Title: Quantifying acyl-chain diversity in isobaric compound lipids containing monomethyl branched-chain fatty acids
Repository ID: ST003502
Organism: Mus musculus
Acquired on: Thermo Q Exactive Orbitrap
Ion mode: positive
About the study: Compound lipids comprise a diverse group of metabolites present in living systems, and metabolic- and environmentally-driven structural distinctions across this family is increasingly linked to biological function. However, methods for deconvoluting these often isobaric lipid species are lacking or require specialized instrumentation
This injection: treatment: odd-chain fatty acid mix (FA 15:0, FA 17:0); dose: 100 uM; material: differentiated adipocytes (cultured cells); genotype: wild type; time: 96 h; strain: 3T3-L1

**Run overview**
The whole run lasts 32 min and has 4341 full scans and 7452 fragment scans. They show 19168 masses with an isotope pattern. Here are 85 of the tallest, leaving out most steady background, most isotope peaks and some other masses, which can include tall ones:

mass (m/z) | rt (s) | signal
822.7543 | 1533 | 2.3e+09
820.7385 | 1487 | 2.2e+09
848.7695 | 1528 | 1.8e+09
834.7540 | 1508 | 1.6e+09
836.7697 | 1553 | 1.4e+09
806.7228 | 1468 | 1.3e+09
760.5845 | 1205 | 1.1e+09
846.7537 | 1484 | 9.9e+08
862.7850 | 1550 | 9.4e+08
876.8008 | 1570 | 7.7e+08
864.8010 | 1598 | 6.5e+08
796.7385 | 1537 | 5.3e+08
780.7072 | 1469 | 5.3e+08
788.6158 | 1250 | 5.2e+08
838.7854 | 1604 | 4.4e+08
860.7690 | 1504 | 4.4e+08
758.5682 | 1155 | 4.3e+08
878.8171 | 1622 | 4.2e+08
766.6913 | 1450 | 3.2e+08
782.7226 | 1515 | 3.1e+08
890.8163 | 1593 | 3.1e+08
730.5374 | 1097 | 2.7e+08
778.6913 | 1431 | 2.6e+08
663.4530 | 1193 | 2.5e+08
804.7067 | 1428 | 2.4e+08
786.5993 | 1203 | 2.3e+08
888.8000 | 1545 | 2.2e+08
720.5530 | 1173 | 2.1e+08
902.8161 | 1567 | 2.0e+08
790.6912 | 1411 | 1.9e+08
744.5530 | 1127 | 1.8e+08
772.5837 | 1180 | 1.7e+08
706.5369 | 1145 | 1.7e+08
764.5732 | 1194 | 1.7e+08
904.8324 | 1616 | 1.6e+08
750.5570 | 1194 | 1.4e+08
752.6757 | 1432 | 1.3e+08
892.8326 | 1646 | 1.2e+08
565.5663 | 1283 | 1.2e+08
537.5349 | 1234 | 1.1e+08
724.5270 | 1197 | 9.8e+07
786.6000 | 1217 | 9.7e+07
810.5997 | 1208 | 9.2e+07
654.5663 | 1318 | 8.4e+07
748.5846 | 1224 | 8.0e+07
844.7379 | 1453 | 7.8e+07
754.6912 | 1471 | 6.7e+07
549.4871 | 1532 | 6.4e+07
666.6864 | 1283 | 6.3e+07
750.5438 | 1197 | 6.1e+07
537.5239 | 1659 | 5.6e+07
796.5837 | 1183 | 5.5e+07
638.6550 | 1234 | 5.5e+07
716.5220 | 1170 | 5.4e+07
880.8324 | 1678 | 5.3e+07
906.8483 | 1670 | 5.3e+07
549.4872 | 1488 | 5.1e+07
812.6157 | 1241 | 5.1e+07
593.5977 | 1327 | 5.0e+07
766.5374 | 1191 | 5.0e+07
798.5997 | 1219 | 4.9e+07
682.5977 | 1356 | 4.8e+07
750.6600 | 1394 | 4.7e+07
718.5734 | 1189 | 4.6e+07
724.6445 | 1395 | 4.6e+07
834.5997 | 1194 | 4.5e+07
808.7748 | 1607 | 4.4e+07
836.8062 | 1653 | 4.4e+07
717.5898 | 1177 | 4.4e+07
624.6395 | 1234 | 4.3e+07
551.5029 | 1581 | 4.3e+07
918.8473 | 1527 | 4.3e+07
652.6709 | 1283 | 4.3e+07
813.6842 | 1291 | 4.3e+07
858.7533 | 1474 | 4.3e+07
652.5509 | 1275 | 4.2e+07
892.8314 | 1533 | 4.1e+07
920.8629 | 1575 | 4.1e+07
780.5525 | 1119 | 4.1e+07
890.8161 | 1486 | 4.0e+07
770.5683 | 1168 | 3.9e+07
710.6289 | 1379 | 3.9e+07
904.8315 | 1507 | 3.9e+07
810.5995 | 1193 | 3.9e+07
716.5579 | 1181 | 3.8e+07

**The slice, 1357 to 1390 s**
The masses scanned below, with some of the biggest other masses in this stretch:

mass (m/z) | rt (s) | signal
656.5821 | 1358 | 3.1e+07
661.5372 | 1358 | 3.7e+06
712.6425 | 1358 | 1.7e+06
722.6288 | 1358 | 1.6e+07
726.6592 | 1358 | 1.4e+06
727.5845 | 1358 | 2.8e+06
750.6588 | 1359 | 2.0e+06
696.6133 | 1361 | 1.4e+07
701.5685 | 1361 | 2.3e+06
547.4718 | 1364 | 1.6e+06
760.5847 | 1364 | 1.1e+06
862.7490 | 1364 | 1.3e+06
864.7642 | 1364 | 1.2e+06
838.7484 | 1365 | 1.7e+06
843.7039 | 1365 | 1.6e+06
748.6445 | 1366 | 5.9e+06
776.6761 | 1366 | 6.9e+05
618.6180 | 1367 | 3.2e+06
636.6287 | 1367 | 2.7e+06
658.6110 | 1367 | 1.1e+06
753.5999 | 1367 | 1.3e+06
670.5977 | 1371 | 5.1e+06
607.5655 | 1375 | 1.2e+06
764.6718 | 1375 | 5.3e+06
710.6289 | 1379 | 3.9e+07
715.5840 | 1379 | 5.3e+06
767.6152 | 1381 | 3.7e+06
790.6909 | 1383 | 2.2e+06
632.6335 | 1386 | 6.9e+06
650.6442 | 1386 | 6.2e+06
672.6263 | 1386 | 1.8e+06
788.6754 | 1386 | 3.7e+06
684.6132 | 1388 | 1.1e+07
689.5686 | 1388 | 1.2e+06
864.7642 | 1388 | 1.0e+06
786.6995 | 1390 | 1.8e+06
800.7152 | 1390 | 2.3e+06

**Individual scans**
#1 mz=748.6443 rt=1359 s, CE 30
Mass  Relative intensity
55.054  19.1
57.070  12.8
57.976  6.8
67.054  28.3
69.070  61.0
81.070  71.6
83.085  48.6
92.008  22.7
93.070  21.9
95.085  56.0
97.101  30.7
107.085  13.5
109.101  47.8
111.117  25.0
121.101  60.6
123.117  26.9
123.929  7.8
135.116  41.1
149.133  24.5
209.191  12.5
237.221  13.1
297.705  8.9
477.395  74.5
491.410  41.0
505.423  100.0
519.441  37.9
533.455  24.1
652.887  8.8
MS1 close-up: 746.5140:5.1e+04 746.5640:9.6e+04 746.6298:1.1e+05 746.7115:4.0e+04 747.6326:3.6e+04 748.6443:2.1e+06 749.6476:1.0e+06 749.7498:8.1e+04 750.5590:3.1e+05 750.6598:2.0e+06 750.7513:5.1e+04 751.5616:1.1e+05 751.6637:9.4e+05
Lipid: TG 43:3 (C46H82O6, [M+NH4]+). Only the total of carbons and double bonds is known.
Annotated peaks:
55.054 C4H7+
57.070 C4H9+
67.054 C5H7+
69.070 C5H9+
81.070 C6H9+
83.085 C6H11+
93.070 C7H9+
95.085 C7H11+
97.101 C7H13+
107.085 C8H11+
109.101 C8H13+
111.117 C8H15+
121.101 C9H13+
123.117 C9H15+
135.116 C10H15+
149.133 C11H17+
237.221 C16H29O+
505.423 C32H57O4+
519.441 C33H59O4+
533.455 C34H61O4+

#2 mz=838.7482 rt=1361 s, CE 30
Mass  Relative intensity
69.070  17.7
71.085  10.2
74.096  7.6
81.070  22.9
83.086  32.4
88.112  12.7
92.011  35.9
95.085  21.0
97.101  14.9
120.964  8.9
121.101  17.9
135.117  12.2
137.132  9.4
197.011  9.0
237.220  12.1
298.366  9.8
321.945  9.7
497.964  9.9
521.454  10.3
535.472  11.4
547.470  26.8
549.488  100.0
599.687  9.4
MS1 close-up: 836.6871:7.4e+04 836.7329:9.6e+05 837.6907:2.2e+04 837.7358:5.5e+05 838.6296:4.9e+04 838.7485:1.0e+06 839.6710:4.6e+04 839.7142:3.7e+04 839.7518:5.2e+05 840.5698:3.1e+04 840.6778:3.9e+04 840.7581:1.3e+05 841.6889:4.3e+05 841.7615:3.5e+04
Ion formula probably C51H100NO7+.
Annotated peaks:
69.070 C5H9+
71.085 C5H11+
81.070 C6H9+
83.086 C6H11+
95.085 C7H11+
97.101 C7H13+
121.101 C9H13+
135.117 C10H15+
137.132 C10H17+
237.220 C16H29O+
521.454 C33H61O4+
535.472 C34H63O4+
549.488 C35H65O4+

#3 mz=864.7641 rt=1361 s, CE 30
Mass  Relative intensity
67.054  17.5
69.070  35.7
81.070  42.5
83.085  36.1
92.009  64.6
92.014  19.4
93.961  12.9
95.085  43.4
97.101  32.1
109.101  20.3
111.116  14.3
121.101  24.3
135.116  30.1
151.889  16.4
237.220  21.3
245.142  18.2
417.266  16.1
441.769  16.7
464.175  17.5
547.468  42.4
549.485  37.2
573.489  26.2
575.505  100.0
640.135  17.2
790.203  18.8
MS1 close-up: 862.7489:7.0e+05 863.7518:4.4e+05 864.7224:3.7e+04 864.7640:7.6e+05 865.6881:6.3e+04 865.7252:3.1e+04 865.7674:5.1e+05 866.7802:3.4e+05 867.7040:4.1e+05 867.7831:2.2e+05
Ion formula probably C53H102NO7+. This scan alone may not settle the call.

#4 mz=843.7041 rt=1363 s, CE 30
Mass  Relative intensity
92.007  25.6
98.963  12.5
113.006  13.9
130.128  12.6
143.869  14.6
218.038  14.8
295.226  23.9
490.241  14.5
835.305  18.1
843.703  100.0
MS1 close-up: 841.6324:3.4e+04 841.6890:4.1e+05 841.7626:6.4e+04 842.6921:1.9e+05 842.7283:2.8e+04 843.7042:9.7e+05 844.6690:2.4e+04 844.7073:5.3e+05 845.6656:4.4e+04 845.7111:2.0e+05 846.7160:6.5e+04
The ion is C51H96NaO7+. This scan alone may not settle the call.

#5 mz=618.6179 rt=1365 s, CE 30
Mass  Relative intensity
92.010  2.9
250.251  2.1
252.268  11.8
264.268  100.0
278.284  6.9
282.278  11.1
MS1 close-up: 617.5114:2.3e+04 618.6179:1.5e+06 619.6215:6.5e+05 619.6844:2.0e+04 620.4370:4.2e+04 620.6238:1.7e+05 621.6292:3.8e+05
Cer 18:1;O2/23:0, C41H81NO3, [M+H-H2O]+; ceramide by its class-specific fragments. Double-bond positions are not determined.
Annotated peaks:
252.268 C17H34N+
264.268 C18H34N+
278.284 C19H36N+
282.278 C18H36NO+

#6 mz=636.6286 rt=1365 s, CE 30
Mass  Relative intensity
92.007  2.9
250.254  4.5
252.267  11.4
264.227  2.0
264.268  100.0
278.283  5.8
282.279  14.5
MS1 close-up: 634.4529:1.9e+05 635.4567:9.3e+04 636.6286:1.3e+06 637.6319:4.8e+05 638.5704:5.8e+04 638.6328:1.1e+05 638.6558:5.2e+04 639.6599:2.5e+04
Lipid: Cer 18:1;O2/23:0 (C41H81NO3, [M+H]+). Double-bond positions are not determined.
Annotated peaks:
252.267 C17H34N+
264.268 C18H34N+
278.283 C19H36N+
282.279 C18H36NO+

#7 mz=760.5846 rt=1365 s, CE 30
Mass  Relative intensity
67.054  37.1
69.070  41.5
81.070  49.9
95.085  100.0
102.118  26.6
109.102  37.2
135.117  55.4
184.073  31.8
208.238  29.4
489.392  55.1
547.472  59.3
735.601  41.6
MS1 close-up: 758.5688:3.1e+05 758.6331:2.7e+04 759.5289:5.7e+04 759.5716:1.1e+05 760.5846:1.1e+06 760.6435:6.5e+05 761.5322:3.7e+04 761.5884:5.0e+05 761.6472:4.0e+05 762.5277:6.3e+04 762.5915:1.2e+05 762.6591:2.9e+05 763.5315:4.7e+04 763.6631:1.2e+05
Ion C42H83NO8P+, likely [M+H]+ of C42H82NO8P; structure open. Likely class: Glycerophospholipids.
Annotated peaks:
67.054 C5H7+
69.070 C5H9+
81.070 C6H9+
95.085 C7H11+
109.102 C8H13+
135.117 C10H15+
184.073 C5H15NO4P+
547.472 C35H63O4+

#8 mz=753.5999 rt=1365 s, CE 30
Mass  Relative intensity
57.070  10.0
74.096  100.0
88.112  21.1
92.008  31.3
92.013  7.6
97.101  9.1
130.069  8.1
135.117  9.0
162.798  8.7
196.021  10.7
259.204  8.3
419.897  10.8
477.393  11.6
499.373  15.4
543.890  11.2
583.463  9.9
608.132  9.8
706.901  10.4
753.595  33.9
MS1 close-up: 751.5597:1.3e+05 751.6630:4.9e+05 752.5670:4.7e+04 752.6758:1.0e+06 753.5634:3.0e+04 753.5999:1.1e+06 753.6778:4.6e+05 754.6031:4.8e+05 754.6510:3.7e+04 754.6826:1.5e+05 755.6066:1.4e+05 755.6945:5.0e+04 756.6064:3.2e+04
Elutes with scan 1, and together they fit one molecule, C46H82O6, as [M+NH4]+ there and [M+Na]+ here. So this ion is probably C46H82NaO6+.

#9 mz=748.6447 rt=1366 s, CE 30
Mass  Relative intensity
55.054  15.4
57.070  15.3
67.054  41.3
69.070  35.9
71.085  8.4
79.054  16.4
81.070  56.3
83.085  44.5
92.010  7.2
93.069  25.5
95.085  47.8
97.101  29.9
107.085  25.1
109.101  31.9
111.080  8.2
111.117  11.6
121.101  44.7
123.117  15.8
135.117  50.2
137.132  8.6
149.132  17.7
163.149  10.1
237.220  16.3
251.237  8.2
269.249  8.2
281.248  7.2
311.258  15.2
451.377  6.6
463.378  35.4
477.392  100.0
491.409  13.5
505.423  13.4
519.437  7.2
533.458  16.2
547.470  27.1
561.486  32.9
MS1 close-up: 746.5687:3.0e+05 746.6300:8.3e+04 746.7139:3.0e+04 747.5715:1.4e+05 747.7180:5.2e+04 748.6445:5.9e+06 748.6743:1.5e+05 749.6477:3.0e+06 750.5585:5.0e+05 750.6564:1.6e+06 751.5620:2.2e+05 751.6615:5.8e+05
Level 3: TG 43:3 | C46H82O6 | [M+NH4]+.
Annotated peaks:
55.054 C4H7+
57.070 C4H9+
67.054 C5H7+
69.070 C5H9+
71.085 C5H11+
79.054 C6H7+
81.070 C6H9+
83.085 C6H11+
93.069 C7H9+
95.085 C7H11+
97.101 C7H13+
107.085 C8H11+
109.101 C8H13+
111.080 C7H11O+
111.117 C8H15+
121.101 C9H13+
123.117 C9H15+
135.117 C10H15+
137.132 C10H17+
149.132 C11H17+
163.149 C12H19+
237.220 C16H29O+
251.237 C17H31O+
311.258 C19H35O3+
451.377 C28H51O4+
463.378 C29H51O4+
477.392 C30H53O4+
491.409 C31H55O4+
505.423 C32H57O4+
547.470 C35H63O4+
561.486 C36H65O4+ loss of C10H21NO2

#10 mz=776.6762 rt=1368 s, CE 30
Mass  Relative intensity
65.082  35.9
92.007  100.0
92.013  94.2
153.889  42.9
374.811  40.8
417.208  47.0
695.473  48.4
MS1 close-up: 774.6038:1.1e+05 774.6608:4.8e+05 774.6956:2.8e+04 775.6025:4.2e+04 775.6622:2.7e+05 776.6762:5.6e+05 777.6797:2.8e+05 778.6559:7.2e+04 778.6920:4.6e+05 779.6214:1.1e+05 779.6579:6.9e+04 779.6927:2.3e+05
Ion formula probably C48H90NO6+. Some main peaks are unassigned, so the spectrum may be mixed.

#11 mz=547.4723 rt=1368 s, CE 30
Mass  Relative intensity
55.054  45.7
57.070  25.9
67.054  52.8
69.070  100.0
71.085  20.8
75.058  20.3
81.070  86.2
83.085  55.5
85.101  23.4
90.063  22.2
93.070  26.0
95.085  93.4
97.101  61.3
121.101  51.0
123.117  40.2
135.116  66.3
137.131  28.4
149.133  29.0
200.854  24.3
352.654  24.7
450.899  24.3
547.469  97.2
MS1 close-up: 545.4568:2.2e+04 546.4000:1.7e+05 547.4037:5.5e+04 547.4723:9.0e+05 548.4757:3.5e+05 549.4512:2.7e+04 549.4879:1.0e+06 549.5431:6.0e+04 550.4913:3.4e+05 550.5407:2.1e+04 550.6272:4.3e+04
Ion C35H63O4+, likely [M+H-H2O]+ of C35H64O5; structure open. Likely class: Glycerolipids.
Annotated peaks:
55.054 C4H7+
57.070 C4H9+
67.054 C5H7+
69.070 C5H9+
71.085 C5H11+
81.070 C6H9+
83.085 C6H11+
85.101 C6H13+
93.070 C7H9+
95.085 C7H11+
97.101 C7H13+
121.101 C9H13+
123.117 C9H15+
135.116 C10H15+
137.131 C10H17+
149.133 C11H17+
547.469 C35H63O4+ precursor

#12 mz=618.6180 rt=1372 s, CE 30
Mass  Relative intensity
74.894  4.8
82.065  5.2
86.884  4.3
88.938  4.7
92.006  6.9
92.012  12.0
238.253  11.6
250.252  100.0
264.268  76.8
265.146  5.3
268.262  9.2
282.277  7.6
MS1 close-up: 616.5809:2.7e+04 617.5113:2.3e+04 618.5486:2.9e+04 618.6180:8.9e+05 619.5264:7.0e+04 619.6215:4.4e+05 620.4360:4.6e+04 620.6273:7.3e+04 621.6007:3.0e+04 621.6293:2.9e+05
Lipid: Cer 41:1;O2 (C41H81NO3, [M+H-H2O]+).
Annotated peaks:
82.065 C5H8N+
238.253 C16H32N+
250.252 C17H32N+
264.268 C18H34N+
268.262 C17H34NO+

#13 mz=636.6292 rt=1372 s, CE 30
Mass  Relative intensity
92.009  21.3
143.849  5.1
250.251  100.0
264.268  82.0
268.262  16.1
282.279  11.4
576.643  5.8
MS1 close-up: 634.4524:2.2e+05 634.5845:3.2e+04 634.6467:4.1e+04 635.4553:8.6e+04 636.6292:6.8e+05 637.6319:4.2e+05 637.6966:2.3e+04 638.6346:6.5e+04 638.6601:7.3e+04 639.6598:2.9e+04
[M+H]+ of Cer 41:1;O2, C41H81NO3 (rule-based lipid annotation). Sum composition; the individual chains are not resolved.
Annotated peaks:
250.251 C17H32N+
264.268 C18H34N+
268.262 C17H34NO+
282.279 C18H36NO+

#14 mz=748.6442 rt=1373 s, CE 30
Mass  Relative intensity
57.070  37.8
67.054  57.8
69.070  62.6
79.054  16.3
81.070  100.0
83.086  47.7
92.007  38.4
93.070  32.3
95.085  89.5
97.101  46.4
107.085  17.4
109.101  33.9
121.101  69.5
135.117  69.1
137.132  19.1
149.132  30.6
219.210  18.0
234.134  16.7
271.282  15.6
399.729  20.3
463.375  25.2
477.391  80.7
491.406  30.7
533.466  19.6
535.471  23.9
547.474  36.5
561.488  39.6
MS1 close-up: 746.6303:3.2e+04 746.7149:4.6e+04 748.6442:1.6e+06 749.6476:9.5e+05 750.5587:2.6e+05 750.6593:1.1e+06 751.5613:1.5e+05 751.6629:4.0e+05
Lipid: TG 43:3 (C46H82O6, [M+NH4]+).
Annotated peaks:
57.070 C4H9+
67.054 C5H7+
69.070 C5H9+
79.054 C6H7+
81.070 C6H9+
83.086 C6H11+
93.070 C7H9+
95.085 C7H11+
97.101 C7H13+
107.085 C8H11+
109.101 C8H13+
121.101 C9H13+
135.117 C10H15+
137.132 C10H17+
149.132 C11H17+
219.210 C16H27+
535.471 C34H63O4+

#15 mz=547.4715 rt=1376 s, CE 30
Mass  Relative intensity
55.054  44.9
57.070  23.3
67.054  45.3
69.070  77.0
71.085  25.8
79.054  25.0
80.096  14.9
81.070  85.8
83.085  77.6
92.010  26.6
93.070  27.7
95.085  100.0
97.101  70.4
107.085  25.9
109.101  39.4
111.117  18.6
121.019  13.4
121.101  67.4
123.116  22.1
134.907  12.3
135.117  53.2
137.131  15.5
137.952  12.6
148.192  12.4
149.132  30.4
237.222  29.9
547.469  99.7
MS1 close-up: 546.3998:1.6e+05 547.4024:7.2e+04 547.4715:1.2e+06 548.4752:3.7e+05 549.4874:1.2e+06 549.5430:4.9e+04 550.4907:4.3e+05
The ion is C35H63O4+. Likely class: Glycerolipids.
Annotated peaks:
55.054 C4H7+
57.070 C4H9+
67.054 C5H7+
69.070 C5H9+
71.085 C5H11+
79.054 C6H7+
81.070 C6H9+
83.085 C6H11+
93.070 C7H9+
95.085 C7H11+
97.101 C7H13+
107.085 C8H11+
109.101 C8H13+
111.117 C8H15+
121.101 C9H13+
123.116 C9H15+
135.117 C10H15+
137.131 C10H17+
149.132 C11H17+
547.469 C35H63O4+ precursor

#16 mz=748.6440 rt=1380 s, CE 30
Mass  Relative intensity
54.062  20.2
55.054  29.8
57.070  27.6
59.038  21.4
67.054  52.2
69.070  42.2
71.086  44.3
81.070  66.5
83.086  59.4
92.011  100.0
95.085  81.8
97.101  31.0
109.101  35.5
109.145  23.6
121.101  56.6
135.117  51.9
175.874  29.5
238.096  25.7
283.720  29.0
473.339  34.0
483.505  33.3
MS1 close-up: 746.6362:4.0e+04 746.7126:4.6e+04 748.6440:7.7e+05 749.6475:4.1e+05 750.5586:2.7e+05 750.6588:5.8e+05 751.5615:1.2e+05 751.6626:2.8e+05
Ion formula probably C46H86NO6+.
Annotated peaks:
55.054 C4H7+
57.070 C4H9+
67.054 C5H7+
69.070 C5H9+
71.086 C5H11+
81.070 C6H9+
83.086 C6H11+
95.085 C7H11+
97.101 C7H13+
109.101 C8H13+
121.101 C9H13+
135.117 C10H15+

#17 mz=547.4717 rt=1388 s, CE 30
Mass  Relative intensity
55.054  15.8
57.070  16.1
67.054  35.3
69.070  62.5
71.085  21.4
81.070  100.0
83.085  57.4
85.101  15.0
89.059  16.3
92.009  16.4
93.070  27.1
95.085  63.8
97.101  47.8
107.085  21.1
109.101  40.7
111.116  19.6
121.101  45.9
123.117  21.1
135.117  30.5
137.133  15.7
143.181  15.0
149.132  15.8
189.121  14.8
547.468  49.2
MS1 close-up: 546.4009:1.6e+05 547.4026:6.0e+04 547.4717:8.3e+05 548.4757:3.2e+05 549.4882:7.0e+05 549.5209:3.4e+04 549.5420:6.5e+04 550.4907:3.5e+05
The ion is C35H63O4+. Likely class: Glycerolipids.
Annotated peaks:
55.054 C4H7+
57.070 C4H9+
67.054 C5H7+
69.070 C5H9+
71.085 C5H11+
81.070 C6H9+
83.085 C6H11+
85.101 C6H13+
93.070 C7H9+
95.085 C7H11+
97.101 C7H13+
107.085 C8H11+
109.101 C8H13+
111.116 C8H15+
121.101 C9H13+
123.117 C9H15+
135.117 C10H15+
137.133 C10H17+
149.132 C11H17+
547.468 C35H63O4+ precursor

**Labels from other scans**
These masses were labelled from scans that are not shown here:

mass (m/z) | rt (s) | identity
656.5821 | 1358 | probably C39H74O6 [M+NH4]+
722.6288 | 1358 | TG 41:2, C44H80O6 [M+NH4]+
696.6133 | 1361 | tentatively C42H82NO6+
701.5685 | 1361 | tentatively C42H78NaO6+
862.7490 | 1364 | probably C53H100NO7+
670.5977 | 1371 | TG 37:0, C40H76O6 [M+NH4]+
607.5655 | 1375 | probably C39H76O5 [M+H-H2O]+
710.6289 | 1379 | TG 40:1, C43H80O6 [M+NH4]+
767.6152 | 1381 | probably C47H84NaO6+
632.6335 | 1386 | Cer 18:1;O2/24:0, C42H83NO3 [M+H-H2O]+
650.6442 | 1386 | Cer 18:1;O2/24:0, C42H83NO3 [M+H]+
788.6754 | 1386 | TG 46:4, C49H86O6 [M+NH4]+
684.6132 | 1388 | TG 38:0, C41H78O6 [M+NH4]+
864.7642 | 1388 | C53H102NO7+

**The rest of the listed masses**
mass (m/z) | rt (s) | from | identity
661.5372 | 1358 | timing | probably [M+Na]+ of the molecule that gives 656.5821 (C39H74O6)
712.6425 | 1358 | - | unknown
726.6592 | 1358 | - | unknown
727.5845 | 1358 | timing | probably [M+Na]+ of the molecule that gives 722.6288 (TG 41:2)
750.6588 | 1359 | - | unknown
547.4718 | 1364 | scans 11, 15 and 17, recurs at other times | probably C35H64O5 [M+H-H2O]+ (perhaps background, or a peak's tail)
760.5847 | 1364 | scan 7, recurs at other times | probably C42H82NO8P [M+H]+ (perhaps background, or a peak's tail)
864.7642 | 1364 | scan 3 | tentatively C53H102NO7+
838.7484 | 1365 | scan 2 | tentatively C51H100NO7+
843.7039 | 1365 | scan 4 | probably C51H96NaO7+
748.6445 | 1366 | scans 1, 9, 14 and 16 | TG 43:3, C46H82O6 [M+NH4]+
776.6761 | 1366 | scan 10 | tentatively C48H90NO6+ (the spectrum may be mixed)
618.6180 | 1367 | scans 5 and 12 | Cer 18:1;O2/23:0, C41H81NO3 [M+H-H2O]+
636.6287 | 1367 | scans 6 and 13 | Cer 18:1;O2/23:0, C41H81NO3 [M+H]+
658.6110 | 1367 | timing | probably [M+Na]+ of the molecule that gives 636.6287 (Cer 18:1;O2/23:0)
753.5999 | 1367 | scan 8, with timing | probably [M+Na]+ of the molecule that gives 748.6445 (TG 43:3)
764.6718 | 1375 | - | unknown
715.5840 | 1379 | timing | probably [M+Na]+ of the molecule that gives 710.6289 (TG 40:1)
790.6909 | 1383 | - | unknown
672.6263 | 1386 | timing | probably [M+Na]+ of the molecule that gives 650.6442 (Cer 18:1;O2/24:0)
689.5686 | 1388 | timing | probably [M+Na]+ of the molecule that gives 684.6132 (TG 38:0)
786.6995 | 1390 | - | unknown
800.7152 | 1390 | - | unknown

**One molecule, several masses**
- At 1358 s, 2 masses probably come from one molecule, TG 41:2 (C44H80O6): 722.6288 [M+NH4]+ and 727.5845 [M+Na]+.
- At 1358 s, 2 masses probably come from one molecule, C39H74O6: 656.5821 [M+NH4]+ and 661.5372 [M+Na]+.
- At 1366 s, 2 masses probably come from one molecule, TG 43:3 (C46H82O6): 748.6445 [M+NH4]+ and 753.5999 [M+Na]+.
- At 1367 s, 2 masses probably come from one molecule, Cer 18:1;O2/23:0 (C41H81NO3): 636.6287 [M+H]+ and 658.6110 [M+Na]+.
- At 1379 s, 2 masses probably come from one molecule, TG 40:1 (C43H80O6): 710.6289 [M+NH4]+ and 715.5840 [M+Na]+.
- At 1386 s, 2 masses probably come from one molecule, Cer 18:1;O2/24:0 (C42H83NO3): 650.6442 [M+H]+ and 672.6263 [M+Na]+.
- At 1388 s, 2 masses probably come from one molecule, TG 38:0 (C41H78O6): 684.6132 [M+NH4]+ and 689.5686 [M+Na]+.